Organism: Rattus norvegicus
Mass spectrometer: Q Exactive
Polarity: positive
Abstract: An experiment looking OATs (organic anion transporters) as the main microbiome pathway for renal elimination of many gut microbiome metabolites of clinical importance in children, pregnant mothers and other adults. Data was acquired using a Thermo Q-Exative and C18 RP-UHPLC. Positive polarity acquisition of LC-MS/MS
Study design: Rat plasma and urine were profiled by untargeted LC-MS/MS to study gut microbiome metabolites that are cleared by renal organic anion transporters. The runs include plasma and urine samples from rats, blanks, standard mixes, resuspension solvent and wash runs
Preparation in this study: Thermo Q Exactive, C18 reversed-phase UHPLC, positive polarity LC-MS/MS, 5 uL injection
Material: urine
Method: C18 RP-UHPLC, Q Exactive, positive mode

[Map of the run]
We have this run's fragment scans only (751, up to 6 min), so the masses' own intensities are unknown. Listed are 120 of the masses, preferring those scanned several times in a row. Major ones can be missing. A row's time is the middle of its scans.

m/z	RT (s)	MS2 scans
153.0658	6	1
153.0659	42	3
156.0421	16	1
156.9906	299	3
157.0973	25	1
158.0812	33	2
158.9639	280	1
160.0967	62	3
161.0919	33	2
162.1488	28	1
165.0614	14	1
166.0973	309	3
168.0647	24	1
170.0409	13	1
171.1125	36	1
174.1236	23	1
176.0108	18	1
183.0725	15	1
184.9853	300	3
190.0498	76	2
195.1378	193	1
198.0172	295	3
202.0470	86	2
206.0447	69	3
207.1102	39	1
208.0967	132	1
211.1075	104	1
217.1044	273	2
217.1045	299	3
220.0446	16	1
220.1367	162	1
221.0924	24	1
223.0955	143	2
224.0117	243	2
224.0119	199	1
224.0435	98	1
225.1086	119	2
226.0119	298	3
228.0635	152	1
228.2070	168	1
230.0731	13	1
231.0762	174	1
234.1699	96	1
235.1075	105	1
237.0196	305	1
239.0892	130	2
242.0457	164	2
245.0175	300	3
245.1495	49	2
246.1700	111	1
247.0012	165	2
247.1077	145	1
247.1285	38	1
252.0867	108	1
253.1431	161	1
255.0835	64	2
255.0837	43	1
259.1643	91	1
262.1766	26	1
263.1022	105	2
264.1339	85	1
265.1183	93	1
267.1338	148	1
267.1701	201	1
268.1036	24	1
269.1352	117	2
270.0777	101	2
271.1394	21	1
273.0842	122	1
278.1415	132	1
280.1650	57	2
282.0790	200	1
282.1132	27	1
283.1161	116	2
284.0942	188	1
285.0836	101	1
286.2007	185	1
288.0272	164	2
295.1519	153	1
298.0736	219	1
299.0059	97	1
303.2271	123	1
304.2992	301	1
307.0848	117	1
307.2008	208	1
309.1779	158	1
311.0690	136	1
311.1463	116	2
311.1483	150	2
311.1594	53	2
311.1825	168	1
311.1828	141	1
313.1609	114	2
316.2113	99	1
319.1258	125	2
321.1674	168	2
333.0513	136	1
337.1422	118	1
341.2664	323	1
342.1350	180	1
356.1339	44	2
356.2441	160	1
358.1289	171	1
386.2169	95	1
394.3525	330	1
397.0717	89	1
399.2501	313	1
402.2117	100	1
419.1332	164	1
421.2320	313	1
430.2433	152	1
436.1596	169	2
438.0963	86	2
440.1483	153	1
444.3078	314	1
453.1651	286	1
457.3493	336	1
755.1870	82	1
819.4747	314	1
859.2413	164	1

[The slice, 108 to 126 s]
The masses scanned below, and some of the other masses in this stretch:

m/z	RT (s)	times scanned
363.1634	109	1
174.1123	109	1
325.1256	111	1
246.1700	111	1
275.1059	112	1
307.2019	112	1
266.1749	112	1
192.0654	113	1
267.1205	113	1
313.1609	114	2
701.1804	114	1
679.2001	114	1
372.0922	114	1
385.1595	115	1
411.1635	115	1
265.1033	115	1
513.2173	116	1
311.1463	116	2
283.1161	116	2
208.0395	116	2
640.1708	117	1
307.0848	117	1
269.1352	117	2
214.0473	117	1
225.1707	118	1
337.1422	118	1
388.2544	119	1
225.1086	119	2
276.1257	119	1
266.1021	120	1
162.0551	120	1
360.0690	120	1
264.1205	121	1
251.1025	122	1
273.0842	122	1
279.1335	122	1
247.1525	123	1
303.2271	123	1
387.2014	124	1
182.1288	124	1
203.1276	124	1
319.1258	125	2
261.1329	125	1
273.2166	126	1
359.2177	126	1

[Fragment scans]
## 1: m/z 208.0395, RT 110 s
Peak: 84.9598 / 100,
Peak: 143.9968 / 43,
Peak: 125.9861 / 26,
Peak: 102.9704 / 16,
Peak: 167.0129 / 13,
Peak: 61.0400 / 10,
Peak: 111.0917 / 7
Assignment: Probably not a sample metabolite as such: calcium adduct ion, CaC7H10N3O2+.

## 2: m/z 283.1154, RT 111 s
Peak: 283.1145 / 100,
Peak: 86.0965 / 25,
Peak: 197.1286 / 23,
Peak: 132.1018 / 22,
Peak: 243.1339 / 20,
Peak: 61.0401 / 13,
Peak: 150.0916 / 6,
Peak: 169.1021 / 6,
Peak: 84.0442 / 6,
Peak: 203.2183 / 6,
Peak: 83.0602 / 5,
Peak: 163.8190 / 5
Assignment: By mass alone: 150.0916 C9H12NO+, 132.1018 C6H14NO2+, 86.0965 C5H12N+, 84.0442 C4H6NO+, 83.0602 C4H7N2+. Formula: undetermined. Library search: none.

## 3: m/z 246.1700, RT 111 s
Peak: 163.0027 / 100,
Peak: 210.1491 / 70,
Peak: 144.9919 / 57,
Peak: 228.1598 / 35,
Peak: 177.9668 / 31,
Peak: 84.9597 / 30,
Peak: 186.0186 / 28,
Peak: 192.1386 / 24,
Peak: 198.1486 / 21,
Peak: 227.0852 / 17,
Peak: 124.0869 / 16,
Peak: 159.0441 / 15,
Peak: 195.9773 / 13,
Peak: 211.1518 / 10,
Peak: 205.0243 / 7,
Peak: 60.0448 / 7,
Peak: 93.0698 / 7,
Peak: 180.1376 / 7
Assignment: Composition C12H24NO4+; not identified further. Some main peaks are unassigned, so the spectrum may be mixed.

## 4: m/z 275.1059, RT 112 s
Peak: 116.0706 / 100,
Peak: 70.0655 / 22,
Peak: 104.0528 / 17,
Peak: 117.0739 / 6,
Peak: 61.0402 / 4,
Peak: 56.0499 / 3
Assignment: Likely formula C11H18N2O4S ([M+H]+, ion C11H19N2O4S+).
Peak formulas, by exact mass: 70.0655: C4H8N+; 104.0528: C4H10NS+ (loss of C7H9NO4); 116.0706: C5H10NO2+ (loss of C6H9NO2S)
Structure candidates for C11H18N2O4S [M+H]+, most likely first: 0.23 CSCCC(NC=O)C(=O)N1CCCC1C(=O)O (in silico); 0.77 not listed

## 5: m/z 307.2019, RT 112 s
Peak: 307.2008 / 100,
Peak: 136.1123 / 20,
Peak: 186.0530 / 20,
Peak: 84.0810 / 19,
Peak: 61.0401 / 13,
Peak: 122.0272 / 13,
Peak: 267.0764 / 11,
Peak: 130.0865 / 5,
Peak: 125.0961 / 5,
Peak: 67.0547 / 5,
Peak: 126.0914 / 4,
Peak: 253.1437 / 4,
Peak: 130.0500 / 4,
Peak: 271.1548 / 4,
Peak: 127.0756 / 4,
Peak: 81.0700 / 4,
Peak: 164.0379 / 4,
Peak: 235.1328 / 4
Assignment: Ion formula probably C17H27N2O3+. This ion alone may not settle the call.
Peak formulas, by exact mass: 67.0547: C5H7+; 81.0700: C6H9+; 84.0810: C5H10N+; 125.0961: C8H13O+ (loss of C9H14N2O2); 126.0914: C7H12NO+ (loss of C10H15NO2); 127.0756: C7H11O2+ (loss of C10H16N2O); 130.0500: C5H8NO3+ (loss of C12H19N); 130.0865: C6H12NO2+ (loss of C11H15NO); 136.1123: C9H14N+ (loss of C8H13NO3); 235.1328: C14H19O3+ (loss of C3H8N2); 307.2008: C17H27N2O3+ (precursor)

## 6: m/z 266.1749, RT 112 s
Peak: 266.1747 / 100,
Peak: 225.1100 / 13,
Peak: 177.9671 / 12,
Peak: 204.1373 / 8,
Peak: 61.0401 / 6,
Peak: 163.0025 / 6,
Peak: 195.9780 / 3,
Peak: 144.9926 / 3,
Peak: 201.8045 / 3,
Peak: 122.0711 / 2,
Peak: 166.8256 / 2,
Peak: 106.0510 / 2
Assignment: Likely formula C15H23NO3 ([M+H]+, ion C15H24NO3+).

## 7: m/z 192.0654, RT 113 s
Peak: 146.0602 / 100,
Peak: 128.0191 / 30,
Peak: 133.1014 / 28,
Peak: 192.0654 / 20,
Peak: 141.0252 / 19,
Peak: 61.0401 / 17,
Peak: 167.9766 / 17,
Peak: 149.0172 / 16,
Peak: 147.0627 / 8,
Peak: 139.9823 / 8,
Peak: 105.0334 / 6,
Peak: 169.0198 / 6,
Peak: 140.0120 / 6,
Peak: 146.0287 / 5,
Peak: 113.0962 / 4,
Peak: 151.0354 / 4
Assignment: Likely formula C10H9NO3 ([M+H]+, ion C10H10NO3+). Some main peaks are unassigned, so the spectrum may be mixed.

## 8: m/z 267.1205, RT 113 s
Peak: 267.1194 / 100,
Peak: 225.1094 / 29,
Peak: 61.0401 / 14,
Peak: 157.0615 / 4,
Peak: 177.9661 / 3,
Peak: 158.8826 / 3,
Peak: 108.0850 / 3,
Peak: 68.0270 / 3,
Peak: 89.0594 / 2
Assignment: Ion formula probably C12H20NaO5+. This ion alone may not settle the call.
Peak formulas, by exact mass: 89.0594: C4H9O2+ (loss of C8H11NaO3); 225.1094: C10H18NaO4+ (loss of C2H2O); 267.1194: C12H20NaO5+ (precursor)

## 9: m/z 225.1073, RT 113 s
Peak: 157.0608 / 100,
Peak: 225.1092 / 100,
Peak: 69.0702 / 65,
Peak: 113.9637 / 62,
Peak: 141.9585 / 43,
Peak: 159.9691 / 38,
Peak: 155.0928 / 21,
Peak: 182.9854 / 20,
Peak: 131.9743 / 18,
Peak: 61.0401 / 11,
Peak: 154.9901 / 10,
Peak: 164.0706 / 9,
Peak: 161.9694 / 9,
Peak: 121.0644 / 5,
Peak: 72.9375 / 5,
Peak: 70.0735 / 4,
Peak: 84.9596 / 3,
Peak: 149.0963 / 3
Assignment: By mass alone: 69.0702 C5H9+. Formula: undetermined. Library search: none.

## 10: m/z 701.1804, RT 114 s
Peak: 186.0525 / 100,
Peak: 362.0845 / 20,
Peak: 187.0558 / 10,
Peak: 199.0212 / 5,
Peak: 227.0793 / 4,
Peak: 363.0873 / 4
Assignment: Ion formula probably C30H34N2NaO16+.
Peak formulas, by exact mass: 186.0525: C9H9NNaO2+; 199.0212: C6H8NaO6+; 227.0793: C11H12N2NaO2+; 362.0845: C15H17NNaO8+
Structure candidates for C15H17NO8 [2M+Na]+, most likely first: 0.07 6-Hydroxy-5-methoxyindole glucuronide, COc1cc2cc[nH]c2cc1OC1OC(C(=O)O)C(O)C(O)C1O; 0.06 5-Hydroxy-6-methoxyindole glucuronide, COc1cc2[nH]ccc2cc1OC1OC(C(=O)O)C(O)C(O)C1O; 0.87 not listed

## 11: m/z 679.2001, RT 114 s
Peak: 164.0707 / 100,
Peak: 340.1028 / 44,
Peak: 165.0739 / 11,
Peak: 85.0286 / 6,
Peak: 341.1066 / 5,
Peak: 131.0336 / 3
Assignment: Ion formula probably C30H35N2O16+. This ion alone may not settle the call.
Peak formulas, by exact mass: 85.0286: C4H5O2+; 164.0707: C9H10NO2+; 340.1028: C15H18NO8+

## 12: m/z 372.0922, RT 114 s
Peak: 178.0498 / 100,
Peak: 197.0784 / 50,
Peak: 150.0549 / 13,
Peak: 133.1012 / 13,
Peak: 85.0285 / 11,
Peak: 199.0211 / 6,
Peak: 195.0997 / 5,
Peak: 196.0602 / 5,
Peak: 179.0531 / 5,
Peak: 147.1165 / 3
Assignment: Composition C15H18NO10+; not identified further.
Peak formulas, by exact mass: 85.0285: C4H5O2+; 133.1012: C10H13+; 150.0549: C8H8NO2+; 178.0498: C9H8NO3+ (loss of C6H10O7); 196.0602: C9H10NO4+ (loss of C6H8O6)
Structure candidates for C15H17NO10 [M+H]+, most likely first: 0.16 COc1ccc2c(c1)OC(OC1OC(C(=O)O)C(O)C(O)C1O)C(=O)N2; 0.84 not listed

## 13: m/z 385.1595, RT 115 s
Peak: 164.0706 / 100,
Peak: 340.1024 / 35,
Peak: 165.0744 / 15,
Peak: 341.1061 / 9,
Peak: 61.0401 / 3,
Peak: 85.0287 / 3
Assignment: Ion formula probably C17H25N2O8+.
Peak formulas, by exact mass: 164.0706: C9H10NO2+; 340.1024: C15H18NO8+ (loss of C2H7N)

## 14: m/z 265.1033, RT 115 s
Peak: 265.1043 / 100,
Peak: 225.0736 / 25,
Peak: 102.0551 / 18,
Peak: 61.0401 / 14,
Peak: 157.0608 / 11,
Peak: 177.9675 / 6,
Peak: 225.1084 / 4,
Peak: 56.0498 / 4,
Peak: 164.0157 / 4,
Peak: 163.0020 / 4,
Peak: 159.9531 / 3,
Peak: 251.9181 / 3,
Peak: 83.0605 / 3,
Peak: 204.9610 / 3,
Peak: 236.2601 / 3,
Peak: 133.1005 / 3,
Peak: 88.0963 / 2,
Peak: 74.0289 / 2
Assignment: By mass alone: 157.0608 C6H9N2O3+, 133.1005 C10H13+, 102.0551 C4H8NO2+, 83.0605 C4H7N2+, 56.0498 C3H6N+. Formula: undetermined. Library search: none.

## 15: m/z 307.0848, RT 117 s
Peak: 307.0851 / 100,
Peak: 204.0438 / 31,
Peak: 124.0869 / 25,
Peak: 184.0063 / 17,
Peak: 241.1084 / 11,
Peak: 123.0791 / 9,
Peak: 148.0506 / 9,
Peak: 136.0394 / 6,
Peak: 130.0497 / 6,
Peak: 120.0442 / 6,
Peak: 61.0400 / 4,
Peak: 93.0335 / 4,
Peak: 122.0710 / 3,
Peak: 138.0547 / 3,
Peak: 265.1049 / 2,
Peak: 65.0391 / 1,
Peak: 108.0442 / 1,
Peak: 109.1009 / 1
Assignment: [M+H]+ of C13H14N4O3S, probably Cc1cc(C)nc(NS(=O)(=O)c2ccc(NC=O)cc2)n1.
Peak formulas, by exact mass: 65.0391: C5H5+; 93.0335: C6H5O+; 120.0442: C7H6NO+ from *c1ccc(NC=O)cc1; 122.0710: C6H8N3+ from *Nc1nc(C)cc(C)n1; 123.0791: C6H9N3+•; 124.0869: C6H10N3+ from *Nc1nc(C)cc(C)n1; 130.0497: C5H8NO3+ (loss of C8H7N3S); 136.0394: C7H6NO2+ (loss of C6H9N3OS); 138.0547: C7H8NO2+ (loss of C6H7N3OS); 148.0506: C7H6N3O+ (loss of C6H9NO2S); 184.0063: C7H6NO3S+ from *S(=O)(=O)c1ccc(NC=O)cc1; 204.0438: C6H10N3O3S+ (loss of C7H5N); 241.1084: C13H13N4O+ (loss of H2O2S); 307.0851: C13H15N4O3S+ (precursor)
Structure candidates for C13H14N4O3S [M+H]+, most likely first: 0.72 Cc1cc(C)nc(NS(=O)(=O)c2ccc(NC=O)cc2)n1; 0.28 not listed

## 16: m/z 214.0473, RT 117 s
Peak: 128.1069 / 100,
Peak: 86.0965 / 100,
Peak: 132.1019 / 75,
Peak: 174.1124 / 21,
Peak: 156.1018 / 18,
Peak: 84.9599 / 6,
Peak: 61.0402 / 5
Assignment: Appears at about the same time as scan 7, and the two masses fit one molecule, C10H9NO3, as [M+H]+ there and [M+Na]+ here. The ion is then C10H9NNaO3+.

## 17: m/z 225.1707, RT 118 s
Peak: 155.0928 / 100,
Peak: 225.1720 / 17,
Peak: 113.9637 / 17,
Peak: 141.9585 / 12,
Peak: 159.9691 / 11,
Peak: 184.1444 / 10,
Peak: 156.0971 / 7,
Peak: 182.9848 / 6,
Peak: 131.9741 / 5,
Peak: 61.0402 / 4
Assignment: Ranked ion formulas (unconfirmed): C11H21N4O+ 0.12. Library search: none.

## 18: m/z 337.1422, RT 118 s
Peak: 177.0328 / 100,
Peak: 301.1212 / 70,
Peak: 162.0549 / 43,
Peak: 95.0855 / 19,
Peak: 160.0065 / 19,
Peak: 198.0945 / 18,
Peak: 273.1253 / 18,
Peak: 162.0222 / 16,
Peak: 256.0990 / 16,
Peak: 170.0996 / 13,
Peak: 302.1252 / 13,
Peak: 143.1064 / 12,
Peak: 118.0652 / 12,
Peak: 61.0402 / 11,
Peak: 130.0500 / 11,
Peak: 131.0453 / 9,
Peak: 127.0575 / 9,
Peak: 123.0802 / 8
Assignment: Neutral losses: 2 H2O to 301.1212, CH2O2 + H2O to 273.1253. By mass alone: 130.0500 C5H8NO3+, 118.0652 C8H8N+, 95.0855 C7H11+. Ranked ion formulas (unconfirmed): C13H25N2O6S+ 0.34. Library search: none.

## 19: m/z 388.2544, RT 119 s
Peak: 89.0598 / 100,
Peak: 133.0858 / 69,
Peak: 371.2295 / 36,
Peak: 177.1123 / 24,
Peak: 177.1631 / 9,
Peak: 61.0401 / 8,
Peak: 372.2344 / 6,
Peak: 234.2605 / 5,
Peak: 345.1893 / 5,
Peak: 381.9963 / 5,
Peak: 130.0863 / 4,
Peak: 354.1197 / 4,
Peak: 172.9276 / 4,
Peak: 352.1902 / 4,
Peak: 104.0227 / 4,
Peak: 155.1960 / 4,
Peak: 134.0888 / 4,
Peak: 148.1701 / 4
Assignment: By mass alone: 89.0598 C4H9O2+. Formula: undetermined. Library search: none.

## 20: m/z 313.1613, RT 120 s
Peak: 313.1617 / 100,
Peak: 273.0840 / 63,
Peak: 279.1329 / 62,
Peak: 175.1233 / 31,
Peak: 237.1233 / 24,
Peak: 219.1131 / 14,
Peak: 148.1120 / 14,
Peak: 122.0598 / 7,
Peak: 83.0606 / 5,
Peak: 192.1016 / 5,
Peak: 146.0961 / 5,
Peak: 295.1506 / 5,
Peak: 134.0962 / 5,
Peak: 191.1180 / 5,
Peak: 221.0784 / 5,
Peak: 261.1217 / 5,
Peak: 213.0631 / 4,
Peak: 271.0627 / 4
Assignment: By mass alone: 146.0961 C10H12N+, 134.0962 C9H12N+, 83.0606 C4H7N2+. Formula: undetermined. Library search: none.

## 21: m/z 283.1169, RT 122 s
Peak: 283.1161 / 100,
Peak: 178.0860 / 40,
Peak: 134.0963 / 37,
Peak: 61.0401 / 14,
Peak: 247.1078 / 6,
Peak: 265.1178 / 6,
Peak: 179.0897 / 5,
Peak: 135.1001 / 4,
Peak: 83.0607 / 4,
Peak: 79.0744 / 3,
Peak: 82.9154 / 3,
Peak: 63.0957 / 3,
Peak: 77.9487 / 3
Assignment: Ion formula probably C12H20NaO6+. This ion alone may not settle the call.

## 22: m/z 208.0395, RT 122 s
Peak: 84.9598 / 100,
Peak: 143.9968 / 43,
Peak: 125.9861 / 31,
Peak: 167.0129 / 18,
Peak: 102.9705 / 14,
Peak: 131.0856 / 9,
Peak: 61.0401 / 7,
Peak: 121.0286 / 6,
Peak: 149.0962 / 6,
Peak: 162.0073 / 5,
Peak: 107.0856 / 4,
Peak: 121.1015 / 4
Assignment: Probably not a sample metabolite as such: calcium adduct ion, CaC7H10N3O2+.

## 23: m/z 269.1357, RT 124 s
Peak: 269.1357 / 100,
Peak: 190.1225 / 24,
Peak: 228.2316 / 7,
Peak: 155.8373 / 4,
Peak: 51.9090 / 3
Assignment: Composition C12H22NaO5+; not identified further. This ion alone may not settle the call.

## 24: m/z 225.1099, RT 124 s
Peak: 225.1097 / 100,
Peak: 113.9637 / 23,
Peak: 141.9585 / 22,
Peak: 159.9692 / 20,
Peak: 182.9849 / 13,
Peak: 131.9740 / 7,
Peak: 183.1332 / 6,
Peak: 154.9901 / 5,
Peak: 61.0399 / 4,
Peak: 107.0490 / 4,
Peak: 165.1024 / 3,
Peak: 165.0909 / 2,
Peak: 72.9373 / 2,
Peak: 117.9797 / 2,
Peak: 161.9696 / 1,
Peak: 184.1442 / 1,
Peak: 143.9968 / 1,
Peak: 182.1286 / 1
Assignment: Composition C10H18NaO4+; not identified further. This ion alone may not settle the call.

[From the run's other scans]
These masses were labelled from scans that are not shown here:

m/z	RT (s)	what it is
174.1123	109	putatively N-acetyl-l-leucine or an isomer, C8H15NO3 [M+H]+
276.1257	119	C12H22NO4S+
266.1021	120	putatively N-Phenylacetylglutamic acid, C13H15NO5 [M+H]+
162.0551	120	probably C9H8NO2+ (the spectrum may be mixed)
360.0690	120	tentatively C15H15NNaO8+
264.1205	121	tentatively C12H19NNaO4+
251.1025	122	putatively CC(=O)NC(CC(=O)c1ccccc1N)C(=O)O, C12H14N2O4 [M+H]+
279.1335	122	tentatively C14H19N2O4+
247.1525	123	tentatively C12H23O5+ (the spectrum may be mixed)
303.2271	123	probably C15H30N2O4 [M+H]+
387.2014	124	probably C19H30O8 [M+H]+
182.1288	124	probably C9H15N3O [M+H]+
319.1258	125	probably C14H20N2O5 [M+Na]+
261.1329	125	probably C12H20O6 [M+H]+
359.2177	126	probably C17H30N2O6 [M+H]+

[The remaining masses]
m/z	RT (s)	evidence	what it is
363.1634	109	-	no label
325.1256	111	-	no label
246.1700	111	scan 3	probably C12H24NO4+ (the spectrum may be mixed)
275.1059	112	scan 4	probably C11H18N2O4S [M+H]+
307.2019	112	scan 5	tentatively C17H27N2O3+
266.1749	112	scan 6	probably C15H23NO3 [M+H]+
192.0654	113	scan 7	probably C10H9NO3 [M+H]+ (the spectrum may be mixed)
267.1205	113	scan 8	tentatively C12H20NaO5+
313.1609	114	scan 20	no label
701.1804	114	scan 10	tentatively C30H34N2NaO16+
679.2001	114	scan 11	tentatively C30H35N2O16+
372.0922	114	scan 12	C15H18NO10+
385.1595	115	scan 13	tentatively C17H25N2O8+
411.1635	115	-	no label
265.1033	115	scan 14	no label
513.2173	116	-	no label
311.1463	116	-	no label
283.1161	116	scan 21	tentatively C12H20NaO6+
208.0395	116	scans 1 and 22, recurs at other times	probably a calcium adduct ion (perhaps background, or a peak's tail)
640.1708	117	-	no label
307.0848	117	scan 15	likely Cc1cc(C)nc(NS(=O)(=O)c2ccc(NC=O)cc2)n1, C13H14N4O3S [M+H]+
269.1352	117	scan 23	probably C12H22NaO5+
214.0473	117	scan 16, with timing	probably [M+Na]+ of the molecule that gives 192.0654 (C10H9NO3)
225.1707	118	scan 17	no label
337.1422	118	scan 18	no label
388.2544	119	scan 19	no label
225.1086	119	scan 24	probably C10H18NaO4+
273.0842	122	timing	probably [M+Na]+ of the molecule that gives 251.1025 (putatively CC(=O)NC(CC(=O)c1ccccc1N)C(=O)O)
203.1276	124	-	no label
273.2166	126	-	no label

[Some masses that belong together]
- At 113 s, 2 masses probably come from one molecule, C10H9NO3: 192.0654 [M+H]+ and 214.0473 [M+Na]+.
- At 122 s, 2 masses probably come from one molecule, putatively CC(=O)NC(CC(=O)c1ccccc1N)C(=O)O (C12H14N2O4): 251.1025 [M+H]+ and 273.0842 [M+Na]+.